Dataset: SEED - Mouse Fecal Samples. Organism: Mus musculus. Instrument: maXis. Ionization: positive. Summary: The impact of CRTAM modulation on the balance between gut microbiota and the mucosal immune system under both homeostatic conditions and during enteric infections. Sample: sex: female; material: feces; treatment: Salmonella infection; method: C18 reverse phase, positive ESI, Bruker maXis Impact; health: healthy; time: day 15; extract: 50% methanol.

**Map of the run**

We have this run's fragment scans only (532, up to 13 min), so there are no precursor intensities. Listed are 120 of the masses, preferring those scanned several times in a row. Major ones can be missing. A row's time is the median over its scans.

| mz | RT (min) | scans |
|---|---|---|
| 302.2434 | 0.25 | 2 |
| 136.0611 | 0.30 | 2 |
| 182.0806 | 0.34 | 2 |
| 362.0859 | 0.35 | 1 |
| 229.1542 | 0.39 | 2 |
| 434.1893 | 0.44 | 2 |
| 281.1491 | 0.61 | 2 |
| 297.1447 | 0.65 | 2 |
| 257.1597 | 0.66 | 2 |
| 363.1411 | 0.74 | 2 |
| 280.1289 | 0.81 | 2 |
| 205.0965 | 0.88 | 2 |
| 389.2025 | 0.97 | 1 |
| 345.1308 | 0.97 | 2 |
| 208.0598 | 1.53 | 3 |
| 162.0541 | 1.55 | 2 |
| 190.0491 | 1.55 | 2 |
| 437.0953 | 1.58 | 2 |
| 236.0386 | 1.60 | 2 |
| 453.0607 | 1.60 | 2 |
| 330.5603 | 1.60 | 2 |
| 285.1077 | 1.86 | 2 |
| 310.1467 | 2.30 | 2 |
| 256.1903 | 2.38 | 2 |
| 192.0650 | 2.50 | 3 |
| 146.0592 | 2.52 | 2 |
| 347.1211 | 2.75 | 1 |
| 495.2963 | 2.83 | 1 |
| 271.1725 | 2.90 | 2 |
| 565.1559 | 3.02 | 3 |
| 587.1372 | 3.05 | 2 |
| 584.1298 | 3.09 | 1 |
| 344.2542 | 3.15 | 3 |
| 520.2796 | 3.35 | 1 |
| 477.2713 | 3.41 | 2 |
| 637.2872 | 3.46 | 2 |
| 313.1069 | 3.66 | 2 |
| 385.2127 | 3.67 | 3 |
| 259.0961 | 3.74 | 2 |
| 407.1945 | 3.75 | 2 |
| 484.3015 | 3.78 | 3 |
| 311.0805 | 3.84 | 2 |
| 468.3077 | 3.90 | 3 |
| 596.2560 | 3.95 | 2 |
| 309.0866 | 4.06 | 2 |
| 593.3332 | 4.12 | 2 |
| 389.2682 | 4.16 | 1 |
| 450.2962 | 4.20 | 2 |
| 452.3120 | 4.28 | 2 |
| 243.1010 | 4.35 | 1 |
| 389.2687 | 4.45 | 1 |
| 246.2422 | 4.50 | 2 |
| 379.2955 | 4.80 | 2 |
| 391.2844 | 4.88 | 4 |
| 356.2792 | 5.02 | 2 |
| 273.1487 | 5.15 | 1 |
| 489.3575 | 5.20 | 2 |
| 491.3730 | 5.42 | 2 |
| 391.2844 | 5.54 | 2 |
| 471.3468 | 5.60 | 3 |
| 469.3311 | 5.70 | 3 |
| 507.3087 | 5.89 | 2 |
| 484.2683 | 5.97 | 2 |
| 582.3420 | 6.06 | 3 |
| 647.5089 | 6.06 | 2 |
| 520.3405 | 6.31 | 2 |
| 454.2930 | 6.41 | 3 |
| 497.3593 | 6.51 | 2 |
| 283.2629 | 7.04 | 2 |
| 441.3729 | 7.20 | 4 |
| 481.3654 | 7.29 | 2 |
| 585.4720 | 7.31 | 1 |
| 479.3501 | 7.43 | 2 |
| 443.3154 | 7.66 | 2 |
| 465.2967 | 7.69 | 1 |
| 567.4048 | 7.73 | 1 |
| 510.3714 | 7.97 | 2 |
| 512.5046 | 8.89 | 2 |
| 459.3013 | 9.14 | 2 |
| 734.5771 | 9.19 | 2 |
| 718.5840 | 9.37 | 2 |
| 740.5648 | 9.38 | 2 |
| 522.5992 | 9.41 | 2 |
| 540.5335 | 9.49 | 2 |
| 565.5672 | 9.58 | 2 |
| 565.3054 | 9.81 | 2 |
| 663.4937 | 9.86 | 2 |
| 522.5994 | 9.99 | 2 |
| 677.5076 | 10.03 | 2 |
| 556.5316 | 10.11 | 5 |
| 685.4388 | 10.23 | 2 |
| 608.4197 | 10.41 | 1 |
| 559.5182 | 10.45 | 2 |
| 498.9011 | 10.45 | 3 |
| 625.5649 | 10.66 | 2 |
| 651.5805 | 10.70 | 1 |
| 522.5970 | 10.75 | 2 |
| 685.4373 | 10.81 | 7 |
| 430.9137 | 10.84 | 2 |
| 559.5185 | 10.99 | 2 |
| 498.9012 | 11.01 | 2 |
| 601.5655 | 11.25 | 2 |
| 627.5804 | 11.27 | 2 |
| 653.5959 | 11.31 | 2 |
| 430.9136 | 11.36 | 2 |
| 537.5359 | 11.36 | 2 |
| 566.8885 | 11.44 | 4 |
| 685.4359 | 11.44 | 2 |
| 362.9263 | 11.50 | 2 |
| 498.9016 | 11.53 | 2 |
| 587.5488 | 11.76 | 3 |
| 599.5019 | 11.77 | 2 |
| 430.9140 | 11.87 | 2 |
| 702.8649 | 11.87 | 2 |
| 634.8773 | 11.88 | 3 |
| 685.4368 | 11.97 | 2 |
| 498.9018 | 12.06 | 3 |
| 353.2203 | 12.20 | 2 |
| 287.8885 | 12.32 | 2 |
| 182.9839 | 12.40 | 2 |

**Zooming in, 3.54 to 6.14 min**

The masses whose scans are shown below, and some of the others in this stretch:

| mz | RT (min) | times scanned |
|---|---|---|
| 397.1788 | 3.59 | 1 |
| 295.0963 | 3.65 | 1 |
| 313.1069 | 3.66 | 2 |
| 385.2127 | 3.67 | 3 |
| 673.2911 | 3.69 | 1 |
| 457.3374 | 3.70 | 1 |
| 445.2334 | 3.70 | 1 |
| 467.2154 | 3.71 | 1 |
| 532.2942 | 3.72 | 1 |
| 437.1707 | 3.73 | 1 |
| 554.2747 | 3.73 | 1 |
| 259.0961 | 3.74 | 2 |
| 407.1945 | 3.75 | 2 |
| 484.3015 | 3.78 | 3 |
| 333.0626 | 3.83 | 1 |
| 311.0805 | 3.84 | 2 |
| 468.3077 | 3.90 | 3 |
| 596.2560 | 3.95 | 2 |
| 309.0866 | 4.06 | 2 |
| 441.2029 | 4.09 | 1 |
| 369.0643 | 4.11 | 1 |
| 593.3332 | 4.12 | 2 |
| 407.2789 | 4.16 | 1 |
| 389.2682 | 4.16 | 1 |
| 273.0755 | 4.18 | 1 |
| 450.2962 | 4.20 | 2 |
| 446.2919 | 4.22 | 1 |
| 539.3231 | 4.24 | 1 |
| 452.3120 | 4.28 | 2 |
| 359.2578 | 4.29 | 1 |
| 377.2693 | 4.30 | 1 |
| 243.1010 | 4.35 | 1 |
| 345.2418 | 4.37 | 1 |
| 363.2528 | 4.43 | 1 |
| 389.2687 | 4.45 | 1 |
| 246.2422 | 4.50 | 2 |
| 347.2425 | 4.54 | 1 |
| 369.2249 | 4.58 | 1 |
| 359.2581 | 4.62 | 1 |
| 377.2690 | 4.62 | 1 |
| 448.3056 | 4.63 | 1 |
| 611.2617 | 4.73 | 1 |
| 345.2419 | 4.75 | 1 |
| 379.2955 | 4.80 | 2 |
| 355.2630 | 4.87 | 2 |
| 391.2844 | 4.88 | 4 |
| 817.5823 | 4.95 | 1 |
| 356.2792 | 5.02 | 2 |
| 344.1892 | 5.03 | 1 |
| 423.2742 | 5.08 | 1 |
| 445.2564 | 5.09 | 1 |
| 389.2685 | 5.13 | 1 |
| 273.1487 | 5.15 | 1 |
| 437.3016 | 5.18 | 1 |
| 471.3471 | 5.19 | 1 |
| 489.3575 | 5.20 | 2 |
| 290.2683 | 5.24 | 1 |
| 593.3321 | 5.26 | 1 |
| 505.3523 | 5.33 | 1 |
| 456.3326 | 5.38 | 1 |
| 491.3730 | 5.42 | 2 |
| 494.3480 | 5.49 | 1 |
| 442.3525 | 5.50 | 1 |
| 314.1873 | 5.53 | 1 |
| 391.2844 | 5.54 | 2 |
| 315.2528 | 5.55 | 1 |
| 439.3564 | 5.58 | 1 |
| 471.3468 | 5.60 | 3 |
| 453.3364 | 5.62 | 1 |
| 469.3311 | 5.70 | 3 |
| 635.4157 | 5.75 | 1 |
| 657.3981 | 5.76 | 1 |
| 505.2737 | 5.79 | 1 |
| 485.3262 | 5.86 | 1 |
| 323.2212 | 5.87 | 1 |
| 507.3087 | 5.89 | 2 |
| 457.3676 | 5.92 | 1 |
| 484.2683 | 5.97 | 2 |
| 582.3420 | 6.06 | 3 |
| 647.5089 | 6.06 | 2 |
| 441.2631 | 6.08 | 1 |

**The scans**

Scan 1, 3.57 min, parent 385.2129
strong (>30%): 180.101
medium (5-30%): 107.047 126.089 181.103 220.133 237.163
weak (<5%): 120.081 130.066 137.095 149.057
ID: Tentative composition C22H29N2O4+. A better scan would help confirm this. (p = 0.90).
Peak formulas, by exact mass: 120.081 = C8H10N+; 180.101 = C10H14NO2+; 220.133 = C13H18NO2+; 237.163 = C18H21+

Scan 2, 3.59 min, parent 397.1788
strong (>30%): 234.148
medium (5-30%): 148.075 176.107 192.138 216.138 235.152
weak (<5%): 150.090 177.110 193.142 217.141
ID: Tentative composition C19H29N2O5S+. (p = 0.56).
Peak formulas, by exact mass: 148.075 = C9H10NO+; 176.107 = C11H14NO+; 192.138 = C12H18NO+; 216.138 = C14H18NO+; 234.148 = C14H20NO2+

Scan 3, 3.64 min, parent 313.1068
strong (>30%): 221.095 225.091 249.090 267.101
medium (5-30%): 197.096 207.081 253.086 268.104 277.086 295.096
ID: Ion C18H17O5+, likely [M+H]+ of C18H16O5; structure open. (p = 0.90).
Peak formulas, by exact mass: 197.096 = C14H13O+; 221.095 = C16H13O+; 225.091 = C15H13O2+; 249.090 = C17H13O2+; 267.101 = C17H15O3+; 277.086 = C18H13O3+; 295.096 = C18H15O4+

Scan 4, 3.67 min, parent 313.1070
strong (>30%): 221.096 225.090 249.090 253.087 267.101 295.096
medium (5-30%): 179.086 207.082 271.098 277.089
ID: Ion C18H17O5+, likely [M+H]+ of C18H16O5; structure open. (p = 0.89).
Peak formulas, by exact mass: 221.096 = C16H13O+; 225.090 = C15H13O2+; 249.090 = C17H13O2+; 267.101 = C17H15O3+; 295.096 = C18H15O4+

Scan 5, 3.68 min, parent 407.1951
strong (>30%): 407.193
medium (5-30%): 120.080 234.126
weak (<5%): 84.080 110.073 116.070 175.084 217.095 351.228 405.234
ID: Ion C22H28N2NaO4+, likely [M+Na]+ of C22H28N2O4; structure open. This ion alone may not settle the call. (p = 0.89).
Peak formulas, by exact mass: 84.080 = C5H10N+; 116.070 = C5H10NO2+; 120.080 = C8H10N+; 175.084 = C8H12N2NaO+; 217.095 = C12H13N2O2+; 234.126 = C17H16N+; 407.193 = C22H28N2NaO4+ (precursor)

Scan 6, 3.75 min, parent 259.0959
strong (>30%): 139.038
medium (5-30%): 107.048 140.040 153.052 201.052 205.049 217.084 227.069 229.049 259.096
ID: Composition C15H15O4+; not identified further. (p = 1.00).
Peak formulas, by exact mass: 107.048 = C7H7O+; 139.038 = C7H7O3+; 205.049 = C11H9O4+; 217.084 = C13H13O3+; 227.069 = C14H11O3+; 229.049 = C13H9O4+; 259.096 = C15H15O4+ (precursor)

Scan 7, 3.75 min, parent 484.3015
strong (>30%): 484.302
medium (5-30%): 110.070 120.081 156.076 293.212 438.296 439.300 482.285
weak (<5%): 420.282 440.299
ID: Tentative composition C24H42N3O7+. (p = 0.66).
Peak formulas, by exact mass: 110.070 = C5H8N3+; 120.081 = C8H10N+; 156.076 = C6H10N3O2+; 293.212 = C21H27N+•; 438.296 = C23H40N3O5+; 484.302 = C24H42N3O7+ (precursor)

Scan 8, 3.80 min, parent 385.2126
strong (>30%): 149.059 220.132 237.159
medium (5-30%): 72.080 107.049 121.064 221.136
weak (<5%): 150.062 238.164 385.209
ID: Appears at about the same time as scan 5, and the two masses fit one molecule, C22H28N2O4, as [M+Na]+ there and [M+H]+ here. So this ion is probably C22H29N2O4+.
Peak formulas, by exact mass: 72.080 = C4H10N+; 107.049 = C7H7O+; 121.064 = C8H9O+; 149.059 = C9H9O2+; 220.132 = C13H18NO2+; 237.159 = C13H21N2O2+

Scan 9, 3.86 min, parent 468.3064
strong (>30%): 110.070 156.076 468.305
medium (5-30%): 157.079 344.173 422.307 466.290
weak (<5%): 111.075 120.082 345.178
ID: Tentative composition C24H42N3O6+. A better scan would help confirm this. (p = 0.88).
Peak formulas, by exact mass: 110.070 = C5H8N3+; 156.076 = C6H10N3O2+; 468.305 = C24H42N3O6+ (precursor)

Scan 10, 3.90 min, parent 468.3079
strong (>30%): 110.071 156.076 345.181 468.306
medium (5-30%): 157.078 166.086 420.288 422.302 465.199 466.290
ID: Tentative composition C24H42N3O6+. A better scan would help confirm this. (p = 0.87).
Peak formulas, by exact mass: 110.071 = C5H8N3+; 156.076 = C6H10N3O2+; 166.086 = C9H12NO2+; 468.306 = C24H42N3O6+ (precursor)

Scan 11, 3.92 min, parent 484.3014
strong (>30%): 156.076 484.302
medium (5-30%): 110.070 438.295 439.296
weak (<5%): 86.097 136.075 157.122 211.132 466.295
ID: Tentative composition C24H42N3O7+. (p = 0.66).
Peak formulas, by exact mass: 86.097 = C5H12N+; 110.070 = C5H8N3+; 136.075 = C8H10NO+; 156.076 = C6H10N3O2+; 157.122 = C9H17O2+; 211.132 = C12H19O3+; 438.295 = C23H40N3O5+; 484.302 = C24H42N3O7+ (precursor)

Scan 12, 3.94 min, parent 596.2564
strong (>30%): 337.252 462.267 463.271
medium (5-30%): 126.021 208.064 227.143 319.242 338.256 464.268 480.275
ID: Tentatively 3-Sulfocholyltaurine, CC(CCC(=O)NCCS(=O)(=O)O)C1CCC2C3C(O)CC4CC(OS(=O)(=O)O)CCC4(C)C3CC(O)C12C or a related isomer (C26H45NO10S2, [M+H]+). (p = 0.53). Likely class: Steroids and steroid derivatives.
Peak formulas, by exact mass: 126.021 = C2H8NO3S+; 208.064 = C7H14NO4S+; 227.143 = C16H19O+; 319.242 = C24H31+; 337.252 = C24H33O+; 464.268 = C22H42NO7S+
Possible structures for C26H45NO10S2 [M+H]+ (probability): 3-Sulfocholyltaurine, CC(CCC(=O)NCCS(=O)(=O)O)C1CCC2C3C(O)CC4CC(OS(=O)(=O)O)CCC4(C)C3CC(O)C12C, p=40%; CC(CCC(=O)NCCS(=O)(=O)O)C1CCC2C3C(OS(=O)(=O)O)CC4CC(O)CCC4(C)C3CC(O)C12C, p=13%; CC(CCC(=O)NCCS(=O)(=O)O)C1CCC2C3C(OS(=O)(=O)O)C(O)C4CC(O)CCC4(C)C3CCC12C, p=6%; none of these, p=41%

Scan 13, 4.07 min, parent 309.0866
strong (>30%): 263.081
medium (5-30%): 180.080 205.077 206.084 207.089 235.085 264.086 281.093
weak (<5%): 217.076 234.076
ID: Likely Flazin, O=C(O)c1cc2c([nH]c3ccccc32)c(-c2ccc(CO)o2)n1 (C17H12N2O4, [M+H]+). (p = 0.81). Likely class: Harmala alkaloids.
Peak formulas, by exact mass: 180.080 = C13H10N+; 206.084 = C14H10N2+•; 217.076 = C15H9N2+; 235.085 = C15H11N2O+; 263.081 = C16H11N2O2+
Possible structures for C17H12N2O4 [M+H]+ (probability): Flazin, O=C(O)c1cc2c([nH]c3ccccc32)c(-c2ccc(CO)o2)n1, p=81%; none of these, p=19%

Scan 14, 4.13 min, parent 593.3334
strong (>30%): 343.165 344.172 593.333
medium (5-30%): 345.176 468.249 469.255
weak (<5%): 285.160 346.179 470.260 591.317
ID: Ion C33H45N4O6+, likely [M+H]+ of C33H44N4O6; structure open. (p = 0.74). Likely class: Tetrapyrroles and derivatives.
Peak formulas, by exact mass: 343.165 = C19H23N2O4+; 344.172 = C22H22N3O+; 469.255 = C28H37O6+; 593.333 = C33H45N4O6+ (precursor)
Possible structures for C33H44N4O6 [M+H]+ (probability): CCC1=C(C)C(Cc2[nH]c(C=C3N=C(CC4NC(=O)C(C)C4CC)C(C)=C3CCC(=O)O)c(CCC(=O)O)c2C)NC1=O (in silico), p=16%; none of these, p=84%

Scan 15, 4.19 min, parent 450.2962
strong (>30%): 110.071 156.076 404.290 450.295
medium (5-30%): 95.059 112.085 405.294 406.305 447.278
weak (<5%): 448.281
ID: Ion C24H40N3O5+, likely [M+H]+ of C24H39N3O5; structure open. (p = 0.77). Likely class: Carboxylic acids and derivatives.
Peak formulas, by exact mass: 95.059 = C5H7N2+; 110.071 = C5H8N3+; 156.076 = C6H10N3O2+; 404.290 = C23H38N3O3+; 406.305 = C23H40N3O3+; 450.295 = C24H40N3O5+ (precursor)

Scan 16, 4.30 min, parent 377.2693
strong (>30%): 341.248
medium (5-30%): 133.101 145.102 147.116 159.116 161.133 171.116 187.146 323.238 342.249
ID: Composition C23H37O4+; not identified further. This ion alone may not settle the call.

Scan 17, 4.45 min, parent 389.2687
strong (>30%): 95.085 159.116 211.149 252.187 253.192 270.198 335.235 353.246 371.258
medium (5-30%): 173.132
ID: Ion C24H37O4+, likely [M+H-2H2O]+ of C24H40O6; structure open. (p = 0.81). Likely class: Steroids and steroid derivatives.
Peak formulas, by exact mass: 95.085 = C7H11+; 159.116 = C12H15+; 173.132 = C13H17+; 252.187 = C19H24+•; 335.235 = C24H31O+; 353.246 = C24H33O2+; 371.258 = C24H35O3+
Possible structures for C24H40O6 [M+H-2H2O]+ (probability): CC(CCC(=O)O)C1C(O)CC2C3C(O)C(O)C4CC(O)CCC4(C)C3CCC21C (in silico), p=19%; none of these, p=81%

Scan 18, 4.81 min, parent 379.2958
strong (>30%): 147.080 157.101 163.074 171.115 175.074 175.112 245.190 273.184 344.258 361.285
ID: Tentative composition C22H39N2O3+. (p = 0.54).
Peak formulas, by exact mass: 147.080 = C10H11O+; 157.101 = C12H13+; 163.074 = C10H11O2+; 171.115 = C13H15+; 175.074 = C11H11O2+; 175.112 = C12H15O+; 245.190 = C17H25O+; 344.258 = C22H34NO2+; 361.285 = C22H37N2O2+

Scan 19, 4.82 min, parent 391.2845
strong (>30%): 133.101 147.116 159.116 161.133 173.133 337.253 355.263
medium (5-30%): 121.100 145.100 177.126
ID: Ion C24H39O4+, likely [M+H]+ of C24H38O4; structure open. (p = 0.80). Likely class: Steroids and steroid derivatives.
Peak formulas, by exact mass: 121.100 = C9H13+; 133.101 = C10H13+; 145.100 = C11H13+; 147.116 = C11H15+; 159.116 = C12H15+; 173.133 = C13H17+; 177.126 = C12H17O+; 337.253 = C24H33O+; 355.263 = C24H35O2+
Possible structures (probability): CC(CCC(=O)O)C1CCC2C3CC(=O)C4CC(O)CCC4(C)C3CCC12C as [M+H]+, p=16%; 3beta,7beta-Dihydroxychol-5-en-24-oic Acid, CC(CCC(=O)O)C1CCC2C3C(O)C=C4CC(O)CCC4(C)C3CCC12C as [M+H]+, p=6%; Muricholic acid, CC(CCC(=O)O)C1CCC2C3C(O)C(O)C4CC(O)CCC4(C)C3CCC12C as [M+H-H2O]+, p=4%; 12alpha-hydroxy-3-oxo-5beta-cholan-24-oate, CC(CCC(=O)O)C1CCC2C3CCC4CC(=O)CCC4(C)C3CC(O)C12C as [M+H]+, p=4%; none of these, p=70%

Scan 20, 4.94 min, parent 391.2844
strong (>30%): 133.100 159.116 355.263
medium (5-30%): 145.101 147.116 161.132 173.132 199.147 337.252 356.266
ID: Composition C24H39O4+; not identified further. (p = 1.00). Likely class: Steroids and steroid derivatives.
Peak formulas, by exact mass: 133.100 = C10H13+; 145.101 = C11H13+; 147.116 = C11H15+; 159.116 = C12H15+; 161.132 = C12H17+; 173.132 = C13H17+; 199.147 = C15H19+; 337.252 = C24H33O+; 355.263 = C24H35O2+

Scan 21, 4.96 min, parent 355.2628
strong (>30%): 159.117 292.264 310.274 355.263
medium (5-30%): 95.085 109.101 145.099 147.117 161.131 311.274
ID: Elutes with scan 19, and together they fit one molecule, C24H38O4, as [M+H]+ there and [M+H-2H2O]+ here. That would make the ion C24H35O2+.

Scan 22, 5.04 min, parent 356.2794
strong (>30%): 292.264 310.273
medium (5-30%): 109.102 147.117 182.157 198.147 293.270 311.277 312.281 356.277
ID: Ion C20H38NO4+, likely [M+H]+ of C20H37NO4; structure open. A better scan would help confirm this. (p = 0.88).
Peak formulas, by exact mass: 198.147 = C11H20NO2+; 310.273 = C19H36NO2+; 356.277 = C20H38NO4+ (precursor)
Possible structures for C20H37NO4 [M+H]+ (probability): NC(CCCCCCCCC=CCCCCCCCC(=O)O)C(=O)O (in silico), p=13%; 18-(carboxymethylamino)octadec-9-enoic acid, O=C(O)CCCCCCCC=CCCCCCCCCNCC(=O)O, p=10%; none of these, p=77%

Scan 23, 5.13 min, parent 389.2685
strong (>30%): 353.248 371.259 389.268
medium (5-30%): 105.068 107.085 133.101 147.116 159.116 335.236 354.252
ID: Composition C24H37O4+; not identified further. (p = 1.00). Likely class: Steroids and steroid derivatives.
Peak formulas, by exact mass: 105.068 = C8H9+; 107.085 = C8H11+; 133.101 = C10H13+; 147.116 = C11H15+; 159.116 = C12H15+; 335.236 = C24H31O+; 389.268 = C24H37O4+ (precursor)

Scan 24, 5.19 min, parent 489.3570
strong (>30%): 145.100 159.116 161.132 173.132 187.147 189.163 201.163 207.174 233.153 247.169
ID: [M+H]+ of C30H48O5; probably euscaphic acid, CC1CCC2(C(=O)O)CCC3(C)C(=CCC4C5(C)CC(O)C(O)C(C)(C)C5CCC43C)C2C1(C)O or a near isomer. (p = 0.88). Likely class: Prenol lipids.
Peak formulas, by exact mass: 145.100 = C11H13+; 159.116 = C12H15+; 161.132 = C12H17+; 173.132 = C13H17+; 187.147 = C14H19+; 189.163 = C14H21+; 201.163 = C15H21+; 207.174 = C14H23O+; 233.153 = C15H21O2+; 247.169 = C16H23O2+
Possible structures for C30H48O5 [M+H]+ (probability): euscaphic acid, CC1CCC2(C(=O)O)CCC3(C)C(=CCC4C5(C)CC(O)C(O)C(C)(C)C5CCC43C)C2C1(C)O, p=47%; arjunic acid, CC1(C)CCC2(C(=O)O)CCC3(C)C(=CCC4C5(C)CC(O)C(O)C(C)(C)C5CCC43C)C2C1O, p=7%; CC(C(=O)O)C1(O)CCC2C3=CCC4C5(C)CC(O)C(O)C(C)(C)C5CCC4(C)C3(C)CCC21C, p=4%; CC1(C)CCC2(C(=O)O)CCC3(C)C(=CCC4C5(C)CC(O)C(O)C(C)(C)C5CCC43C)C2(O)C1, p=4%; none of these, p=38%

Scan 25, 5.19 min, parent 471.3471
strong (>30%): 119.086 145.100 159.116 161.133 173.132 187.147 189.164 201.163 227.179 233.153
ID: Comes out with scan 24, and the two masses fit one molecule, C30H48O5, as [M+H]+ there and [M+H-H2O]+ here. The ion is then C30H47O4+.
Peak formulas, by exact mass: 119.086 = C9H11+; 145.100 = C11H13+; 159.116 = C12H15+; 161.133 = C12H17+; 173.132 = C13H17+; 187.147 = C14H19+; 189.164 = C14H21+; 201.163 = C15H21+; 227.179 = C17H23+; 233.153 = C15H21O2+

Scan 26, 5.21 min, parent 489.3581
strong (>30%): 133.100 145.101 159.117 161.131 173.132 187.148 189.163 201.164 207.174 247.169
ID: [M+H]+ of C30H48O5; probably euscaphic acid, CC1CCC2(C(=O)O)CCC3(C)C(=CCC4C5(C)CC(O)C(O)C(C)(C)C5CCC43C)C2C1(C)O or a near isomer. (p = 0.88). Likely class: Prenol lipids.
Peak formulas, by exact mass: 133.100 = C10H13+; 145.101 = C11H13+; 159.117 = C12H15+; 161.131 = C12H17+; 173.132 = C13H17+; 187.148 = C14H19+; 189.163 = C14H21+; 201.164 = C15H21+; 207.174 = C14H23O+; 247.169 = C16H23O2+
Possible structures for C30H48O5 [M+H]+ (probability): euscaphic acid, CC1CCC2(C(=O)O)CCC3(C)C(=CCC4C5(C)CC(O)C(O)C(C)(C)C5CCC43C)C2C1(C)O, p=47%; arjunic acid, CC1(C)CCC2(C(=O)O)CCC3(C)C(=CCC4C5(C)CC(O)C(O)C(C)(C)C5CCC43C)C2C1O, p=7%; CC(C(=O)O)C1(O)CCC2C3=CCC4C5(C)CC(O)C(O)C(C)(C)C5CCC4(C)C3(C)CCC21C, p=4%; CC1(C)CCC2(C(=O)O)CCC3(C)C(=CCC4C5(C)CC(O)C(O)C(C)(C)C5CCC43C)C2(O)C1, p=4%; none of these, p=38%

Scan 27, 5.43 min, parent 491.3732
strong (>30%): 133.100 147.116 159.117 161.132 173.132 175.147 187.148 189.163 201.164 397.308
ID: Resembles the [M+H]+ spectrum of Bridgesigenin A (CC1(CO)CC2C3=CCC4C5(C)CCC(O)C(C)(C)C5CCC4(C)C3(C)C3CC2(CC1O)C(=O)O3, m/z 487.3418); the precursor differs by +H4. 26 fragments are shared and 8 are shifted. Ion C30H51O5+, neutral C30H50O5. The scaffold is a hypothesis.
Peak formulas, by exact mass: 133.100 = C10H13+; 147.116 = C11H15+; 159.117 = C12H15+; 161.132 = C12H17+; 173.132 = C13H17+; 175.147 = C13H19+; 187.148 = C14H19+; 189.163 = C14H21+; 201.164 = C15H21+

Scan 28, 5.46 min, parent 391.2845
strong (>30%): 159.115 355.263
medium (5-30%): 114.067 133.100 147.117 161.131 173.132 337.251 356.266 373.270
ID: Composition C24H39O4+; not identified further. (p = 1.00). Likely class: Steroids and steroid derivatives.
Peak formulas, by exact mass: 133.100 = C10H13+; 147.117 = C11H15+; 159.115 = C12H15+; 161.131 = C12H17+; 173.132 = C13H17+; 337.251 = C24H33O+; 355.263 = C24H35O2+; 373.270 = C24H37O3+

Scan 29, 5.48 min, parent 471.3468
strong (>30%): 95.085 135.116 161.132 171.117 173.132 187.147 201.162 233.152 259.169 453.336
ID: Composition C30H47O4+; not identified further. (p = 1.00).
Peak formulas, by exact mass: 95.085 = C7H11+; 135.116 = C10H15+; 161.132 = C12H17+; 171.117 = C13H15+; 173.132 = C13H17+; 187.147 = C14H19+; 201.162 = C15H21+; 233.152 = C15H21O2+; 259.169 = C17H23O2+; 453.336 = C30H45O3+

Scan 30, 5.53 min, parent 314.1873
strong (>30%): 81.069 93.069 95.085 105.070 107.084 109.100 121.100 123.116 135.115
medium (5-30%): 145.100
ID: By mass alone: 145.100 C11H13+, 135.115 C10H15+, 123.116 C9H15+, 121.100 C9H13+, 109.100 C8H13+, 107.084 C8H11+, 105.070 C8H9+, 95.085 C7H11+, 93.069 C7H9+, 81.069 C6H9+. Formula: undetermined. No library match.

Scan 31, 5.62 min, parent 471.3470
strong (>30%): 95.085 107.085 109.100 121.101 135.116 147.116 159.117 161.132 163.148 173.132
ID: Ion C30H47O4+, likely [M+H]+ of C30H46O4; structure open. (p = 0.78).
Peak formulas, by exact mass: 95.085 = C7H11+; 107.085 = C8H11+; 109.100 = C8H13+; 121.101 = C9H13+; 135.116 = C10H15+; 147.116 = C11H15+; 159.117 = C12H15+; 161.132 = C12H17+; 163.148 = C12H19+; 173.132 = C13H17+

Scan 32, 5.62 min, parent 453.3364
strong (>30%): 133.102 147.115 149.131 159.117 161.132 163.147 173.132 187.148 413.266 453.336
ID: Comes out with scan 31, and the two masses fit one molecule, C30H46O4, as [M+H]+ there and [M+H-H2O]+ here. That would make the ion C30H45O3+.
Peak formulas, by exact mass: 147.115 = C11H15+; 159.117 = C12H15+; 161.132 = C12H17+; 163.147 = C12H19+; 173.132 = C13H17+; 187.148 = C14H19+; 453.336 = C30H45O3+ (precursor)

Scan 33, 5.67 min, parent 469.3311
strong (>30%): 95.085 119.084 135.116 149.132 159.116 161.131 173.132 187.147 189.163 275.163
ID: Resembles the [M+H-H2O]+ spectrum of Maslinic acid (CC1(C)CCC2(C(=O)O)CCC3(C)C(=CCC4C5(C)CC(O)C(O)C(C)(C)C5CCC43C)C2C1, m/z 455.3520); the precursor differs by +O -H2. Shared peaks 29, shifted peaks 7. Ion formula C30H45O4+. Reads as CH2 oxidized to a carbonyl. The formula is firmer than the structure.
Peak formulas, by exact mass: 95.085 = C7H11+; 119.084 = C9H11+; 135.116 = C10H15+; 149.132 = C11H17+; 159.116 = C12H15+; 161.131 = C12H17+; 173.132 = C13H17+; 187.147 = C14H19+; 189.163 = C14H21+; 275.163 = C17H23O3+

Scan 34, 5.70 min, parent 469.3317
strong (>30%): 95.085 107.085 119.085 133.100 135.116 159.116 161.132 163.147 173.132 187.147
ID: Composition C30H45O4+; not identified further. (p = 1.00). Likely class: Prenol lipids.
Peak formulas, by exact mass: 95.085 = C7H11+; 107.085 = C8H11+; 119.085 = C9H11+; 133.100 = C10H13+; 135.116 = C10H15+; 159.116 = C12H15+; 161.132 = C12H17+; 163.147 = C12H19+; 173.132 = C13H17+; 187.147 = C14H19+

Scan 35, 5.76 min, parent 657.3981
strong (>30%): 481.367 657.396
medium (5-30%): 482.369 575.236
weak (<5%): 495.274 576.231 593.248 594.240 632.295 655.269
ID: Composition C36H58NaO9+; not identified further. A better scan would help confirm this. (p = 0.92).
Peak formulas, by exact mass: 481.367 = C32H49O3+; 657.396 = C36H58NaO9+ (precursor)

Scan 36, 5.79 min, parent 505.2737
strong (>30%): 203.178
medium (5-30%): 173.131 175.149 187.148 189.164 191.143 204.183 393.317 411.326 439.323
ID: By mass alone: 173.131 C13H17+. Formula: undetermined. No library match.

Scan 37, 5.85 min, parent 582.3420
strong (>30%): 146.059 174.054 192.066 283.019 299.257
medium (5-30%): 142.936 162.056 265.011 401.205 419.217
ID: Tentative composition C34H48NO7+. (p = 0.57).
Peak formulas, by exact mass: 146.059 = C9H8NO+; 174.054 = C10H8NO2+; 299.257 = C18H35O3+
Possible structures for C34H47NO7 [M+H]+ (probability): CC(CCC(=O)O)C1CCC2C3C(O)CC4CC(OC(=O)CC5C(=O)Nc6ccccc65)CCC4(C)C3CC(O)C12C (in silico), p=15%; none of these, p=85%

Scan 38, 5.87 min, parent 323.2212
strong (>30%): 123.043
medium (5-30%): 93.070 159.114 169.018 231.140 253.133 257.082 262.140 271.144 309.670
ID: Ion C19H31O4+, likely [M+H]+ of C19H30O4; structure open. Much of the strong signal is not assigned to this ion.

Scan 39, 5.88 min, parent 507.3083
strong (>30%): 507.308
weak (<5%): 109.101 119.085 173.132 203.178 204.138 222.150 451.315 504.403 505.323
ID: Tentative composition C30H44NaO5+. (p = 0.56).
Peak formulas, by exact mass: 109.101 = C8H13+; 119.085 = C9H11+; 173.132 = C13H17+; 203.178 = C15H23+; 451.315 = C28H44NaO3+; 507.308 = C30H44NaO5+ (precursor)

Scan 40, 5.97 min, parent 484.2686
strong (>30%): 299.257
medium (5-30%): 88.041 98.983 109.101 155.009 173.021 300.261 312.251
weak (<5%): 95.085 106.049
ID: Composition C21H43NO9P+; not identified further. (p = 1.00). Likely class: Glycerophospholipids.
Peak formulas, by exact mass: 95.085 = C7H11+; 98.983 = H4O4P+; 106.049 = C3H8NO3+; 109.101 = C8H13+; 155.009 = C3H8O5P+; 173.021 = C3H10O6P+; 299.257 = C18H35O3+; 312.251 = C18H34NO3+

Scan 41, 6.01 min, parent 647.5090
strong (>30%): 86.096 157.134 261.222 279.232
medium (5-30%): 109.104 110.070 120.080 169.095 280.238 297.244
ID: By mass alone: 120.080 C8H10N+, 86.096 C5H12N+. Formula: undetermined. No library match.

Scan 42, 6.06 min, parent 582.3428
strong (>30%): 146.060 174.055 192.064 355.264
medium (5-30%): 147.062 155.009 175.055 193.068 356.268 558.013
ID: Ion C34H48NO7+, likely [M+H]+ of C34H47NO7; structure open. (p = 0.91). Likely class: Steroids and steroid derivatives. A better scan would help confirm this.
Peak formulas, by exact mass: 146.060 = C9H8NO+; 174.055 = C10H8NO2+; 192.064 = C10H10NO3+
Possible structures for C34H47NO7 [M+H]+ (probability): CC(CCC(=O)O)C1CCC2C3C(O)CC4CC(OC(=O)CC5C(=O)Nc6ccccc65)CCC4(C)C3CC(O)C12C (in silico), p=15%; none of these, p=85%

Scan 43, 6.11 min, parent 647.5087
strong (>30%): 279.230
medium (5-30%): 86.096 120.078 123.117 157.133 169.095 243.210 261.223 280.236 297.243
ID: By mass alone: 157.133 C8H17N2O+, 86.096 C5H12N+. Formula: undetermined. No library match.

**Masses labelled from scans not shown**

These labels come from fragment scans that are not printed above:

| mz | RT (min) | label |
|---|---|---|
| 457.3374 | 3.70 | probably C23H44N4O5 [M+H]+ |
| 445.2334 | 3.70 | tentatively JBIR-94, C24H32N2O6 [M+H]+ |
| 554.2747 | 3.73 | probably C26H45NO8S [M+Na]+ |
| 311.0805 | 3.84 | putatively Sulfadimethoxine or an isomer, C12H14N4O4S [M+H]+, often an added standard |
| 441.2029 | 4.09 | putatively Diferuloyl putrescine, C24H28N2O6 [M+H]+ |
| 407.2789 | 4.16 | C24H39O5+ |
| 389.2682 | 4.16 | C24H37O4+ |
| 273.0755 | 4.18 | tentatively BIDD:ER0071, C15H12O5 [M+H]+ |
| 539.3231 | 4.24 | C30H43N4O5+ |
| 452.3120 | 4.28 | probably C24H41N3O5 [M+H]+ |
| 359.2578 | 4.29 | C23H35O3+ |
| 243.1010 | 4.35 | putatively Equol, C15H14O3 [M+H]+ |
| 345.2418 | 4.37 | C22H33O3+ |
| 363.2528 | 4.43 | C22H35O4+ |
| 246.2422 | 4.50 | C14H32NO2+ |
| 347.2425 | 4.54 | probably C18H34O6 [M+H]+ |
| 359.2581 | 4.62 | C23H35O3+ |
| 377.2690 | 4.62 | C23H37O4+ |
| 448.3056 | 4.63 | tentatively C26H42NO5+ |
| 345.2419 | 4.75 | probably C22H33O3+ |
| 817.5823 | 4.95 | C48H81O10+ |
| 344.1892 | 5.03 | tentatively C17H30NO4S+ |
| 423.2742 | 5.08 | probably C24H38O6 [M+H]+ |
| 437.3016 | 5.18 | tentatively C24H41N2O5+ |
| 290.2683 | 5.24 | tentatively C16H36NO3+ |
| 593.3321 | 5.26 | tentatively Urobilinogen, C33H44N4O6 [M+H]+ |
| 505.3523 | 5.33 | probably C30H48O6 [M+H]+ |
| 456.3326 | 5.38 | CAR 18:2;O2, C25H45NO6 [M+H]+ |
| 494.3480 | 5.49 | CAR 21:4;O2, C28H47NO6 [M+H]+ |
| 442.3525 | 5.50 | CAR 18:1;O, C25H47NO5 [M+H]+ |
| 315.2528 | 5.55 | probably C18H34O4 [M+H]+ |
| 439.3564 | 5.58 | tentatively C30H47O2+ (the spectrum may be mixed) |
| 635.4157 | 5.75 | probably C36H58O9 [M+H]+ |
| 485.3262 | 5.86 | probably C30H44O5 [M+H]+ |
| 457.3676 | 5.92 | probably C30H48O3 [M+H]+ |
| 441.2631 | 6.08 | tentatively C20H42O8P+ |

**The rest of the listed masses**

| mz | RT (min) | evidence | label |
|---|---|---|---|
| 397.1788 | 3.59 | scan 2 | tentatively C19H29N2O5S+ |
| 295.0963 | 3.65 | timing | probably [M+H-H2O]+ of the molecule that gives 313.1069 (C18H16O5) |
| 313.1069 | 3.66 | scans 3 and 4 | probably C18H16O5 [M+H]+ |
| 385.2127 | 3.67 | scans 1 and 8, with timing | probably [M+H]+ of the molecule that gives 407.1945 (C22H28N2O4) |
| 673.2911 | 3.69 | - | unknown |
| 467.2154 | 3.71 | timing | probably [M+Na]+ of the molecule that gives 445.2334 (tentatively JBIR-94) |
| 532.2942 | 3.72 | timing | probably [M+H]+ of the molecule that gives 554.2747 (C26H45NO8S) |
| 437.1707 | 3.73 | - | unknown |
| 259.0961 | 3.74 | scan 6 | C15H15O4+ |
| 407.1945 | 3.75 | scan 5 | probably C22H28N2O4 [M+Na]+ |
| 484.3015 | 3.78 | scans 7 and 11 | tentatively C24H42N3O7+ |
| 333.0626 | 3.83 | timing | probably [M+Na]+ of the molecule that gives 311.0805 (putatively Sulfadimethoxine or an isomer), often an added standard |
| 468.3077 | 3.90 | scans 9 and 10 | tentatively C24H42N3O6+ |
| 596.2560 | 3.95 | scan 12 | tentatively 3-Sulfocholyltaurine or an isomer, C26H45NO10S2 [M+H]+ |
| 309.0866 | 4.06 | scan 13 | likely Flazin, C17H12N2O4 [M+H]+ |
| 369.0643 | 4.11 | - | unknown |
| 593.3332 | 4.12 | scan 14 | probably C33H44N4O6 [M+H]+ |
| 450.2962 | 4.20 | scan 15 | probably C24H39N3O5 [M+H]+ |
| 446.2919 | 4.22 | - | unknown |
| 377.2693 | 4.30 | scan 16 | probably C23H37O4+ |
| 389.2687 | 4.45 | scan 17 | probably C24H40O6 [M+H-2H2O]+ |
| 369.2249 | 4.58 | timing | probably [M+Na]+ of the molecule that gives 347.2425 (C18H34O6) |
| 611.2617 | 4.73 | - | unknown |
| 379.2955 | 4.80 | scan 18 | tentatively C22H39N2O3+ |
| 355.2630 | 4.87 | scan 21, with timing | probably [M+H-2H2O]+ of the molecule that gives 391.2844 (C24H38O4) |
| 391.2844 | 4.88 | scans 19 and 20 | probably C24H38O4 [M+H]+ |
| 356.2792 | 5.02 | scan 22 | probably C20H37NO4 [M+H]+ |
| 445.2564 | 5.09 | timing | probably [M+Na]+ of the molecule that gives 423.2742 (C24H38O6) |
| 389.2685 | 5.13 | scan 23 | C24H37O4+ |
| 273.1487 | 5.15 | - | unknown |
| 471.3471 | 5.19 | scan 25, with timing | probably [M+H-H2O]+ of the molecule that gives 489.3575 (likely euscaphic acid or an isomer) |
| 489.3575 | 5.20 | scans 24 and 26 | likely euscaphic acid or an isomer, C30H48O5 [M+H]+ |
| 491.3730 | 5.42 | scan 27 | probably C30H50O5 [M+H]+ |
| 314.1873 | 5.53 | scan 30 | unknown |
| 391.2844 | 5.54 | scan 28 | C24H39O4+ |
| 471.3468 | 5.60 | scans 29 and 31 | probably C30H46O4 [M+H]+ |
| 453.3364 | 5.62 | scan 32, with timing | probably [M+H-H2O]+ of the molecule that gives 471.3468 (C30H46O4) |
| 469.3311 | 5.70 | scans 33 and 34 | C30H45O4+ |
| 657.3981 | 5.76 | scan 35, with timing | probably [M+Na]+ of the molecule that gives 635.4157 (C36H58O9) |
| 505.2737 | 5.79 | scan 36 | unknown |
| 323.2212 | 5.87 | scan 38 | probably C19H30O4 [M+H]+ (the spectrum may be mixed) |
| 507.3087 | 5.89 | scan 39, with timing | probably [M+Na]+ of the molecule that gives 485.3262 (C30H44O5) |
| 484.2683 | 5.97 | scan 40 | C21H43NO9P+ |
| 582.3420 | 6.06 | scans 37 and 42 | probably C34H47NO7 [M+H]+ |
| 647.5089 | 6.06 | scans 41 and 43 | unknown |

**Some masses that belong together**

- At 3.66 min, 2 masses probably come from one molecule, C18H16O5: 313.1069 [M+H]+ and 295.0963 [M+H-H2O]+.
- At 3.70 min, 2 masses probably come from one molecule, tentatively JBIR-94 (C24H32N2O6): 445.2334 [M+H]+ and 467.2154 [M+Na]+.
- At 3.73 min, 2 masses probably come from one molecule, C26H45NO8S: 554.2747 [M+Na]+ and 532.2942 [M+H]+.
- At 3.75 min, 2 masses probably come from one molecule, C22H28N2O4: 407.1945 [M+Na]+ and 385.2127 [M+H]+.
- At 3.84 min, 2 masses probably come from one molecule, putatively Sulfadimethoxine or an isomer (C12H14N4O4S), often an added standard: 311.0805 [M+H]+ and 333.0626 [M+Na]+.
- At 4.54 min, 2 masses probably come from one molecule, C18H34O6: 347.2425 [M+H]+ and 369.2249 [M+Na]+.
- At 4.88 min, 2 masses probably come from one molecule, C24H38O4: 391.2844 [M+H]+ and 355.2630 [M+H-2H2O]+.
- At 5.08 min, 2 masses probably come from one molecule, C24H38O6: 423.2742 [M+H]+ and 445.2564 [M+Na]+.
- At 5.20 min, 2 masses probably come from one molecule, likely euscaphic acid or an isomer (C30H48O5): 489.3575 [M+H]+ and 471.3471 [M+H-H2O]+.
- At 5.60 min, 2 masses probably come from one molecule, C30H46O4: 471.3468 [M+H]+ and 453.3364 [M+H-H2O]+.
- At 5.75 min, 2 masses probably come from one molecule, C36H58O9: 635.4157 [M+H]+ and 657.3981 [M+Na]+.
- At 5.86 min, 2 masses probably come from one molecule, C30H44O5: 485.3262 [M+H]+ and 507.3087 [M+Na]+.